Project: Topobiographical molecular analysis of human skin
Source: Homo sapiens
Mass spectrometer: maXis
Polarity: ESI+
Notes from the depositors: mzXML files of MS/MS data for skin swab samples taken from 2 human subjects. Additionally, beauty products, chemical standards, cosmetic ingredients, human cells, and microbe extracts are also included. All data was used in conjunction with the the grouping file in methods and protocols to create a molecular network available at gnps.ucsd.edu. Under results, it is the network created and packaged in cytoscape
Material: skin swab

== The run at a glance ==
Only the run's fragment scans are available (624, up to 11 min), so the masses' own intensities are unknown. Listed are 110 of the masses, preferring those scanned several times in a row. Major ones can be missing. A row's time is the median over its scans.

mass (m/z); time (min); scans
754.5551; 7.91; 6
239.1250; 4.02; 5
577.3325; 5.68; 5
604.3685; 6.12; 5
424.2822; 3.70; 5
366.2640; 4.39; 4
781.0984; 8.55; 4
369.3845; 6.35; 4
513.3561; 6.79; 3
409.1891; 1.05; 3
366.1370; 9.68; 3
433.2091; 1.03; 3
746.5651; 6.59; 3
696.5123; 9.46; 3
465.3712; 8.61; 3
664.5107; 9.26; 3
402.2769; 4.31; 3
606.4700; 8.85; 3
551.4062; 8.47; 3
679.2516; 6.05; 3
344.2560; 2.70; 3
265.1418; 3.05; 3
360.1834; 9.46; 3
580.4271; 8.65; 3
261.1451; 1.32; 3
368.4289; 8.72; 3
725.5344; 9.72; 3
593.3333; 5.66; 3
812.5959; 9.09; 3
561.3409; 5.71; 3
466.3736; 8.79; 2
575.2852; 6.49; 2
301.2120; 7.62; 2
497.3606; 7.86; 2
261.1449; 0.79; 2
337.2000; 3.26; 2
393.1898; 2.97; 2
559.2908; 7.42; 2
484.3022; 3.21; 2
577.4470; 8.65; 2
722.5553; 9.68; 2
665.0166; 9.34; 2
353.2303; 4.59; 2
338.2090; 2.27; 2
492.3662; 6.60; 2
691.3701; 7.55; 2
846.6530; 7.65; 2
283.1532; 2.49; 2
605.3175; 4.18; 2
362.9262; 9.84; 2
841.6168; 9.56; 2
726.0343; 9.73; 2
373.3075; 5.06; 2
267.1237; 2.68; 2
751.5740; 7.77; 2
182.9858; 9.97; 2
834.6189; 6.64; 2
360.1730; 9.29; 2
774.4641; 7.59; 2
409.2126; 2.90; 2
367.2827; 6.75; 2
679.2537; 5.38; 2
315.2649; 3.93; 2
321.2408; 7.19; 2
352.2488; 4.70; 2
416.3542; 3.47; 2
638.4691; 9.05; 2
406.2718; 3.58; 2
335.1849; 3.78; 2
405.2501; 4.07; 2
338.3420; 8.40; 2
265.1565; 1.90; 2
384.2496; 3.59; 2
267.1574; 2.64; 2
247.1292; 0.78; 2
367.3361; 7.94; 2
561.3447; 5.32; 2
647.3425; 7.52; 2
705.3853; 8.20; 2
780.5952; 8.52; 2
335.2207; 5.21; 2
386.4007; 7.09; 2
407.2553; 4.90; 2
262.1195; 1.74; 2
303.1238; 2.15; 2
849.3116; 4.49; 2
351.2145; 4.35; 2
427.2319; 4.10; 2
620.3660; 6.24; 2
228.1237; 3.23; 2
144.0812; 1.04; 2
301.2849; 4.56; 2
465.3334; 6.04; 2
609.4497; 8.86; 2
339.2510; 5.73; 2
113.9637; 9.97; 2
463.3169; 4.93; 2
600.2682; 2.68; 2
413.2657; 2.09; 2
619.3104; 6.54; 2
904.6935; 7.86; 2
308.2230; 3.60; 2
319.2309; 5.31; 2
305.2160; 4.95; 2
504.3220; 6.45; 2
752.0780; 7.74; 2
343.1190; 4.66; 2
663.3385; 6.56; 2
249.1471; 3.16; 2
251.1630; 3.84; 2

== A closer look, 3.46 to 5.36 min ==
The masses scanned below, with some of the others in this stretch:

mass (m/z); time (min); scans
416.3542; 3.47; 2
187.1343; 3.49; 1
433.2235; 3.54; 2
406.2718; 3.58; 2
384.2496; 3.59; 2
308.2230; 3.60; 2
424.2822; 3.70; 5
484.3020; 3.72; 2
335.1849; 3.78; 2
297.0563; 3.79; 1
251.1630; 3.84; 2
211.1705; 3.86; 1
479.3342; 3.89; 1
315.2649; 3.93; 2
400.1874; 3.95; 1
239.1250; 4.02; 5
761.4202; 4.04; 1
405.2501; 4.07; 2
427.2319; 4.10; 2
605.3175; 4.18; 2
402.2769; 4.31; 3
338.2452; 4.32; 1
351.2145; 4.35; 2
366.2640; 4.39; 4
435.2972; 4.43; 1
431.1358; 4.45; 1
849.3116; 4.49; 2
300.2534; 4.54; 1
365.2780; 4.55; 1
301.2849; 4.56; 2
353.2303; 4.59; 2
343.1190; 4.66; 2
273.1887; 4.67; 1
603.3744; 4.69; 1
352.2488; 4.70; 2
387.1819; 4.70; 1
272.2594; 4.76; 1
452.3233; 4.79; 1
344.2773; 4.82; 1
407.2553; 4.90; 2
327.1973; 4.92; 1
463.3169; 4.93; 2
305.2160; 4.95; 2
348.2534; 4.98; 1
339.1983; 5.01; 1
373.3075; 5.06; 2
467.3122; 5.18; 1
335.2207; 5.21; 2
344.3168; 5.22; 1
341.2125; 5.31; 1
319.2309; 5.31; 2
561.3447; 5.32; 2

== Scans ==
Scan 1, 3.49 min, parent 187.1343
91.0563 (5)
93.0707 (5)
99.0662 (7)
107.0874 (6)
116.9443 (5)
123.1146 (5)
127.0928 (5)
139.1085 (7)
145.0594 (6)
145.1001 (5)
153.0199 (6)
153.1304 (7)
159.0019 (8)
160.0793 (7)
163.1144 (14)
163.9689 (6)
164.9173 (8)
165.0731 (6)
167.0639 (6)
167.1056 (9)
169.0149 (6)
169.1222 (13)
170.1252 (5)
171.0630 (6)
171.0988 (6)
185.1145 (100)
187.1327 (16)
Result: Tentative composition C10H19O3+. Some main peaks are unassigned, so the spectrum may be mixed.

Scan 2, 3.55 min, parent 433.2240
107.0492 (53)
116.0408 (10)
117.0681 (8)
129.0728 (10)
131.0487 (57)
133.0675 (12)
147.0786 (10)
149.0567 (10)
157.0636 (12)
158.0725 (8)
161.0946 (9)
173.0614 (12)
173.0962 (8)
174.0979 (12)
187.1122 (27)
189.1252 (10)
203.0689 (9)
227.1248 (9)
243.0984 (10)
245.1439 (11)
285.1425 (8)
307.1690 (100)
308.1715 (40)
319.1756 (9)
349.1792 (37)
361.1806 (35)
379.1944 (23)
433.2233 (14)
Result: C24H33O7+; most likely C24H32O7 as [M+H]+. No structure assigned. Estimated probability 0.95.
Peak assignments: 433.2233 = precursor; 361.1806 = C24H25O3+; 349.1792 = C23H25O3+; 319.1756 = C15H27O7+ (C9H6 lost); 307.1690 = C21H23O2+; 243.0984 = C15H15O3+ (C9H18O4 lost); 227.1248 = C12H19O4+; 203.0689 = C12H11O3+; 189.1252 = C13H17O+; 187.1122 = C13H15O+; 173.0962 = C12H13O+; 161.0946 = C11H13O+; 157.0636 = C11H9O+; 147.0786 = C10H11O+; 131.0487 = C9H7O+; 117.0681 = C9H9+; 107.0492 = C7H7O+

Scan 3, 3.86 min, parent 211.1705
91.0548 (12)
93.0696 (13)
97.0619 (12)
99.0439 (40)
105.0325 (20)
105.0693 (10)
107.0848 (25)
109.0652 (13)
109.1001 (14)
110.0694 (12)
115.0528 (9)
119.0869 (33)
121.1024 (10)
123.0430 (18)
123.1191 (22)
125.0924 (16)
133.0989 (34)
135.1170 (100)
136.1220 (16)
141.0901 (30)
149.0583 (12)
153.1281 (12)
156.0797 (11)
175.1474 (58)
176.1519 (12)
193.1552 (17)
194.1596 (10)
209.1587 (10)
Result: C13H23O2+; most likely C13H22O2 as [M+H]+. No structure assigned. Estimated probability 0.93.
Peak assignments: 175.1474 = C13H19+ (2 H2O lost); 153.1281 = C10H17O+ (C3H6O lost); 141.0901 = C8H13O2+ (C5H10 lost); 135.1170 = C10H15+ (C3H8O2 lost); 133.0989 = C10H13+; 121.1024 = C9H13+ (C4H10O2 lost); 109.1001 = C8H13+ (C5H10O2 lost); 109.0652 = C7H9O+ (C6H14O lost); 107.0848 = C8H11+ (C5H12O2 lost); 105.0693 = C8H9+; 99.0439 = C5H7O2+ (C8H16 lost); 93.0696 = C7H9+ (C6H14O2 lost); 91.0548 = C7H7+

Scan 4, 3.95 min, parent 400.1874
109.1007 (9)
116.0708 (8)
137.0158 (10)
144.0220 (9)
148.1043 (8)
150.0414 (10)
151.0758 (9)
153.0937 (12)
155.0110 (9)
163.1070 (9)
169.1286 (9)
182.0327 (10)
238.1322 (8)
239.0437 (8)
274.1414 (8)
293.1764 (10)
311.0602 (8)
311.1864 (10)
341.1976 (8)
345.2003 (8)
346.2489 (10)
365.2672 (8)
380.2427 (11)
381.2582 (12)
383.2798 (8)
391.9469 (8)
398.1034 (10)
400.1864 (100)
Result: Tentative composition C21H26N3O5+. Possibly formed in the source.

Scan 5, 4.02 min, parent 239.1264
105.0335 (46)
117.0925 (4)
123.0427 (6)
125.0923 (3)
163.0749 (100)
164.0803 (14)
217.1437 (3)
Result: C13H19O4+; most likely C13H18O4 as [M+H]+. No structure assigned. Estimated probability 0.98. Likely class: Benzene and substituted derivatives.
Peak assignments: 163.0749 = C10H11O2+ (C3H8O2 lost); 123.0427 = C7H7O2+ (C6H12O2 lost); 105.0335 = C7H5O+ (C6H14O3 lost)

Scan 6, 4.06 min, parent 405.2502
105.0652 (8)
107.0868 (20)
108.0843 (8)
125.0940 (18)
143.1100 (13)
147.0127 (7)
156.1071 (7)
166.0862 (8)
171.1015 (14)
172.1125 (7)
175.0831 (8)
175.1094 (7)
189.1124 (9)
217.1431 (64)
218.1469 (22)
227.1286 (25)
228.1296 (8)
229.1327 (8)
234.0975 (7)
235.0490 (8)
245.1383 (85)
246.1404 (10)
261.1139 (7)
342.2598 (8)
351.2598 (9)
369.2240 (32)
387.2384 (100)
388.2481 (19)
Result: Tentative composition C20H37O8+.
Peak assignments: 387.2384 = C20H35O7+ (H2O lost); 369.2240 = C20H33O6+ (2 H2O lost); 245.1383 = C12H21O5+ (C8H16O3 lost); 227.1286 = C12H19O4+ (C8H18O4 lost); 217.1431 = C11H21O4+ (C9H16O4 lost); 189.1124 = C9H17O4+; 175.1094 = C12H15O+; 171.1015 = C9H15O3+; 125.0940 = C8H13O+

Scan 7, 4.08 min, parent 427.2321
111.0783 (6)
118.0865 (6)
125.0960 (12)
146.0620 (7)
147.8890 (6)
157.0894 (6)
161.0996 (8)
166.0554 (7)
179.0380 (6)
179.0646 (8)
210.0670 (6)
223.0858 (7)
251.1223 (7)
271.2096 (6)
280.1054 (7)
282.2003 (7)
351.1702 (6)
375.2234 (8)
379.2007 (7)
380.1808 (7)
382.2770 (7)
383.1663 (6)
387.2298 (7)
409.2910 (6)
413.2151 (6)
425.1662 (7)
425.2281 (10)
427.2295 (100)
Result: Composition C20H36NaO8+; not identified further. This ion alone may not settle the call.

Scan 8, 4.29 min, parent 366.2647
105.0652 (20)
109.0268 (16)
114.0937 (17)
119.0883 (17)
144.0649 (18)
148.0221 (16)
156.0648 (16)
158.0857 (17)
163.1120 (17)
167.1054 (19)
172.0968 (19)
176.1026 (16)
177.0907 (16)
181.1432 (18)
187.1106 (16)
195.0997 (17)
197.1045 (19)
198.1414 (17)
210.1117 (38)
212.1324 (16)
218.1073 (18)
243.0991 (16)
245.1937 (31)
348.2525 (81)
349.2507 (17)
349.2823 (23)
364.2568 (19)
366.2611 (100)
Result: Tentative composition C21H36NO4+.

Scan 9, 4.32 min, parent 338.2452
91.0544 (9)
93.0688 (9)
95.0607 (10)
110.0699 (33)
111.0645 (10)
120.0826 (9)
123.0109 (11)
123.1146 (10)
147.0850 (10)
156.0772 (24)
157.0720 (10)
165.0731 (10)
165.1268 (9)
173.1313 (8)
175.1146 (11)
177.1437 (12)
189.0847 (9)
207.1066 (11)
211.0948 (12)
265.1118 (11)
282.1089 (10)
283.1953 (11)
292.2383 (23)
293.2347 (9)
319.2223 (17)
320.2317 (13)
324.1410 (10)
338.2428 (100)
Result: Tentative composition C18H32N3O3+. Estimated probability 0.58.
Peak assignments: 338.2428 = precursor; 320.2317 = C18H30N3O2+ (H2O lost); 292.2383 = C17H30N3O+ (CH2O2 lost); 173.1313 = C13H17+ (C5H15N3O3 lost); 165.1268 = C11H17O+ (C7H15N3O2 lost); 123.1146 = C9H15+; 110.0699 = C5H8N3+; 95.0607 = C5H7N2+; 93.0688 = C7H9+; 91.0544 = C7H7+
Ranked candidates for C18H31N3O3 [M+H]+: 2-(dodecanoylamino)-3-(1H-imidazol-5-yl)propanoic acid, CCCCCCCCCCCC(=O)NC(Cc1cnc[nH]1)C(=O)O (10%); something else (90%)

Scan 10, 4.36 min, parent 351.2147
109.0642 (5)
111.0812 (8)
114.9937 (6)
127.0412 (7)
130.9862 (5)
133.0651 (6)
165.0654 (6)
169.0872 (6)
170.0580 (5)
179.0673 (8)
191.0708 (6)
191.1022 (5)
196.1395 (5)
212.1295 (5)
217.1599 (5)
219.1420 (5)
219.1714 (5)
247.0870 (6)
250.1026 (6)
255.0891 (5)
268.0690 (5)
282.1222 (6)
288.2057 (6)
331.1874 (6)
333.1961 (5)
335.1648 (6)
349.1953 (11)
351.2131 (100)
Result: Composition C18H32NaO5+; not identified further. This ion alone may not settle the call.

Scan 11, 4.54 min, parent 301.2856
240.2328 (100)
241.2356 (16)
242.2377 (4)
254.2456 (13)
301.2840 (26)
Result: Likely lauramidopropyl dimethylamine oxide, CCCCCCCCCCCC(=O)NCCC[N+](C)(C)[O-] or a close isomer (C17H36N2O2, [M+H]+). Estimated probability 0.73.
Peak assignments: 301.2840 = precursor; 254.2456 = C16H32NO+ (CH5NO lost); 240.2328 = C15H30NO+ (C2H7NO lost)

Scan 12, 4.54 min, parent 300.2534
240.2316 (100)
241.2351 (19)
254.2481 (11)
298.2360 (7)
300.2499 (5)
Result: Composition C17H34NO3+; not identified further. Estimated probability 0.98.
Peak assignments: 300.2499 = precursor; 254.2481 = C16H32NO+ (CH2O2 lost); 240.2316 = C15H30NO+ (C2H4O2 lost)

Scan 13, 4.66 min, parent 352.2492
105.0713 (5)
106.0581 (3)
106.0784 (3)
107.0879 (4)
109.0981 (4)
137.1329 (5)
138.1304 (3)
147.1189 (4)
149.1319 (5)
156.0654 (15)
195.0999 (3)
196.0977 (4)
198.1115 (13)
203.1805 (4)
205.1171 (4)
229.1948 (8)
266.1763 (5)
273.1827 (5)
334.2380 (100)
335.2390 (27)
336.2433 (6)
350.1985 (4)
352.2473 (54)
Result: Composition C20H34NO4+; not identified further. Estimated probability 0.94.
Peak assignments: 352.2473 = precursor; 334.2380 = C20H32NO3+ (H2O lost); 273.1827 = C18H25O2+; 266.1763 = C15H24NO3+ (C5H10O lost); 229.1948 = C17H25+ (C3H9NO4 lost); 198.1115 = C10H16NO3+ (C10H18O lost); 156.0654 = C7H10NO3+ (C13H24O lost); 149.1319 = C11H17+; 137.1329 = C10H17+

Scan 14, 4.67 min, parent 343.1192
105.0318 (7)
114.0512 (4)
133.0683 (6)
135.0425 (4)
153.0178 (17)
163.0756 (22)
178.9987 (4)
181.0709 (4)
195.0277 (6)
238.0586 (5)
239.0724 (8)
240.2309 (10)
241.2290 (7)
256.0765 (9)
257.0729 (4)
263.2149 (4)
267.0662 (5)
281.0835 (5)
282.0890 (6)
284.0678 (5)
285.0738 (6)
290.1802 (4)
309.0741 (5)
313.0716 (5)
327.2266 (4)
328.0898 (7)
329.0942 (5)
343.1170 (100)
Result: C19H19O6+; most likely C19H18O6 as [M+H]+. No structure assigned.

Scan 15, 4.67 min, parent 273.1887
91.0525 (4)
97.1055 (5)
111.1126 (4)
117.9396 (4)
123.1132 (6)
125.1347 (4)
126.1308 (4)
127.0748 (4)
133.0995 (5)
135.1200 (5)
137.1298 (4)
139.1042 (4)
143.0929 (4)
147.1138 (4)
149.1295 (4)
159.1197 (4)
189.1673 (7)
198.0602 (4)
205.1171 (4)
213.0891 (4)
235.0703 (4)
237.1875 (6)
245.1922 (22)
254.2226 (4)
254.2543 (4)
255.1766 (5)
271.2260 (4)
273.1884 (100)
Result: Tentative composition C15H29O2S+. This ion alone may not settle the call.

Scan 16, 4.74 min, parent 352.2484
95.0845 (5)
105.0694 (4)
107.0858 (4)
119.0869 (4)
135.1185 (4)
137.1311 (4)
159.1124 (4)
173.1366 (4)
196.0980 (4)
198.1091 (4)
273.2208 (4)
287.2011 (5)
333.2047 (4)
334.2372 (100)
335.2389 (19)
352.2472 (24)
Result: Tentative composition C20H34NO4+. Estimated probability 0.87.
Peak assignments: 352.2472 = precursor; 334.2372 = C20H32NO3+ (H2O lost); 287.2011 = C19H27O2+; 137.1311 = C10H17+; 95.0845 = C7H11+

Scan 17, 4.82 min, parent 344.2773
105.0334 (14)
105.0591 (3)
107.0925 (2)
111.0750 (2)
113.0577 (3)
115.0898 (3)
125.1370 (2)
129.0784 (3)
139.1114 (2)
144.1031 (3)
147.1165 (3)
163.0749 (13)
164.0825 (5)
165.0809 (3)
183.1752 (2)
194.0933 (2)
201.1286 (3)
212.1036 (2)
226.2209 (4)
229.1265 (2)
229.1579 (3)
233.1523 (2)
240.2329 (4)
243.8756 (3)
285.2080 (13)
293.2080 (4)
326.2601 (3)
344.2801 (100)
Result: Tentative composition C19H38NO4+. This scan alone may not settle the call.

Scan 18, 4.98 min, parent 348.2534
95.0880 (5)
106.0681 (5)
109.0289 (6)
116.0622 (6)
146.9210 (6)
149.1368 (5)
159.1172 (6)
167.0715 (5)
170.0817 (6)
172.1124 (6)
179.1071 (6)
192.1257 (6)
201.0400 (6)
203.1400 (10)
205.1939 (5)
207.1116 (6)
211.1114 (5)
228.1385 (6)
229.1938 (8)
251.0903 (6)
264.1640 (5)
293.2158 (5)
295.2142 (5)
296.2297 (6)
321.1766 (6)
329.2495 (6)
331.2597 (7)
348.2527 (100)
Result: Tentative composition C21H34NO3+.

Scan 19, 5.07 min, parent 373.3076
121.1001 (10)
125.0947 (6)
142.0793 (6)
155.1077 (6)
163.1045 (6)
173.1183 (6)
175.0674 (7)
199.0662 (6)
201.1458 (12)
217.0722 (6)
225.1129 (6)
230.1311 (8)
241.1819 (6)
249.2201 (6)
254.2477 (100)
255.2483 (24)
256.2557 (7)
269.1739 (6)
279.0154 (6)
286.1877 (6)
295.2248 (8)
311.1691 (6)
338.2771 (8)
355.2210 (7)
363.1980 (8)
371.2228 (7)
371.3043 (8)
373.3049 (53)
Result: Tentative composition C20H41N2O4+. Estimated probability 0.51.
Peak assignments: 373.3049 = precursor; 295.2248 = C18H31O3+; 254.2477 = C16H32NO+ (C4H9NO3 lost); 249.2201 = C17H29O+; 201.1458 = C11H21O3+ (C9H20N2O lost); 125.0947 = C8H13O+; 121.1001 = C9H13+
Ranked candidates for C20H40N2O4 [M+H]+: CCCCCCCCCCCCCC(=O)NCCN(CCO)CC(=O)O (29%); something else (71%)

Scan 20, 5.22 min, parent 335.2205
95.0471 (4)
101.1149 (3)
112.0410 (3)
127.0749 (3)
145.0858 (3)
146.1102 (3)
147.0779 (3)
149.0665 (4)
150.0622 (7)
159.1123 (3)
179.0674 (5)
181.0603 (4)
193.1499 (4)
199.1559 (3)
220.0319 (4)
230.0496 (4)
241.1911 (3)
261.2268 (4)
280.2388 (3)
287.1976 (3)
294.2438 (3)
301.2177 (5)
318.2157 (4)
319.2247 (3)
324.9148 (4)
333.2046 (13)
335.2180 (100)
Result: Tentative composition C20H31O4+. This scan alone may not settle the call.

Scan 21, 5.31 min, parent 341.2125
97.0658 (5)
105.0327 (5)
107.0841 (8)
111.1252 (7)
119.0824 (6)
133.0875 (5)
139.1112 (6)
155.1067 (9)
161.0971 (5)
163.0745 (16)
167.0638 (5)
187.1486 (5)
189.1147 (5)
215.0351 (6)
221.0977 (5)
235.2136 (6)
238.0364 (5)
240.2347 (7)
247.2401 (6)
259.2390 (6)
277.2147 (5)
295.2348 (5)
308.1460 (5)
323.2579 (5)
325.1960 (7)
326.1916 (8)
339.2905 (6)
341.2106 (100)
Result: Tentative composition C22H29O3+.

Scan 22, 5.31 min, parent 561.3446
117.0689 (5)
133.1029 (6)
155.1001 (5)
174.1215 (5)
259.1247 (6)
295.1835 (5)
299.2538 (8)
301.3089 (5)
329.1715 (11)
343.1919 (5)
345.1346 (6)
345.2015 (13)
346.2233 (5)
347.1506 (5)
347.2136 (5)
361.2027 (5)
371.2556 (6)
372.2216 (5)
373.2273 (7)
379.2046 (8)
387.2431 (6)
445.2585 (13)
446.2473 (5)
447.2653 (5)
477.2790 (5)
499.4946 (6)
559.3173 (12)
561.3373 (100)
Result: Tentative composition C32H49O8+. This spectrum alone may not be enough to confirm it.

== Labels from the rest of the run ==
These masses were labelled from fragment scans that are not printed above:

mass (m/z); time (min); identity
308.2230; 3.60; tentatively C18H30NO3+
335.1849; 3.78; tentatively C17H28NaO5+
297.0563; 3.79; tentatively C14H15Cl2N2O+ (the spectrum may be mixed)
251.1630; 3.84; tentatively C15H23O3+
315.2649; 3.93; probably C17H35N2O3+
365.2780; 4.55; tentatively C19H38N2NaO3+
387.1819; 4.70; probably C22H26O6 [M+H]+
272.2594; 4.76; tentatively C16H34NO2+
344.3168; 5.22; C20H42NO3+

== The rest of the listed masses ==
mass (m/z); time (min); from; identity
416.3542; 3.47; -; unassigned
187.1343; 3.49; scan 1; tentatively C10H19O3+ (the spectrum may be mixed)
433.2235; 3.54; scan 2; probably C24H32O7 [M+H]+
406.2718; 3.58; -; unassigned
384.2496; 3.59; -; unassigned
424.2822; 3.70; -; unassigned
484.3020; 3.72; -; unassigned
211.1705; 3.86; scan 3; probably C13H22O2 [M+H]+
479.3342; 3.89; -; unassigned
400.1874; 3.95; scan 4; tentatively C21H26N3O5+
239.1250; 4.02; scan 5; probably C13H18O4 [M+H]+
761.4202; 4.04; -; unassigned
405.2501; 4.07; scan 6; tentatively C20H37O8+
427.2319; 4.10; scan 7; probably C20H36NaO8+
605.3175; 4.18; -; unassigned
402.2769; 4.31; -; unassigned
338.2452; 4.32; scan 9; tentatively C18H32N3O3+
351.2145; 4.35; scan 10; probably C18H32NaO5+
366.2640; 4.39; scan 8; tentatively C21H36NO4+
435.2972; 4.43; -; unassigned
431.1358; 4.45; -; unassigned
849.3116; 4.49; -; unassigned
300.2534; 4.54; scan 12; C17H34NO3+
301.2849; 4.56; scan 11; likely lauramidopropyl dimethylamine oxide or an isomer, C17H36N2O2 [M+H]+, usually a lab contaminant
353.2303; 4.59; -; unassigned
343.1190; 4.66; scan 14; probably C19H18O6 [M+H]+
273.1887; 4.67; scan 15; tentatively C15H29O2S+
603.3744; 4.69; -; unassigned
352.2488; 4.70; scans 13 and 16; C20H34NO4+
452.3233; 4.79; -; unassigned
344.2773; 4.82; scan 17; tentatively C19H38NO4+
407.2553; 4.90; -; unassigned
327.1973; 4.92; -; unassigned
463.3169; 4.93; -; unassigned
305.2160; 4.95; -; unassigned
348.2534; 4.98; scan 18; tentatively C21H34NO3+
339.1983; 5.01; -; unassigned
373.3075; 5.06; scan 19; tentatively C20H41N2O4+
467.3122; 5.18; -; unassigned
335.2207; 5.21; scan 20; tentatively C20H31O4+
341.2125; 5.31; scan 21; tentatively C22H29O3+
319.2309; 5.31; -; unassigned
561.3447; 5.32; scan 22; tentatively C32H49O8+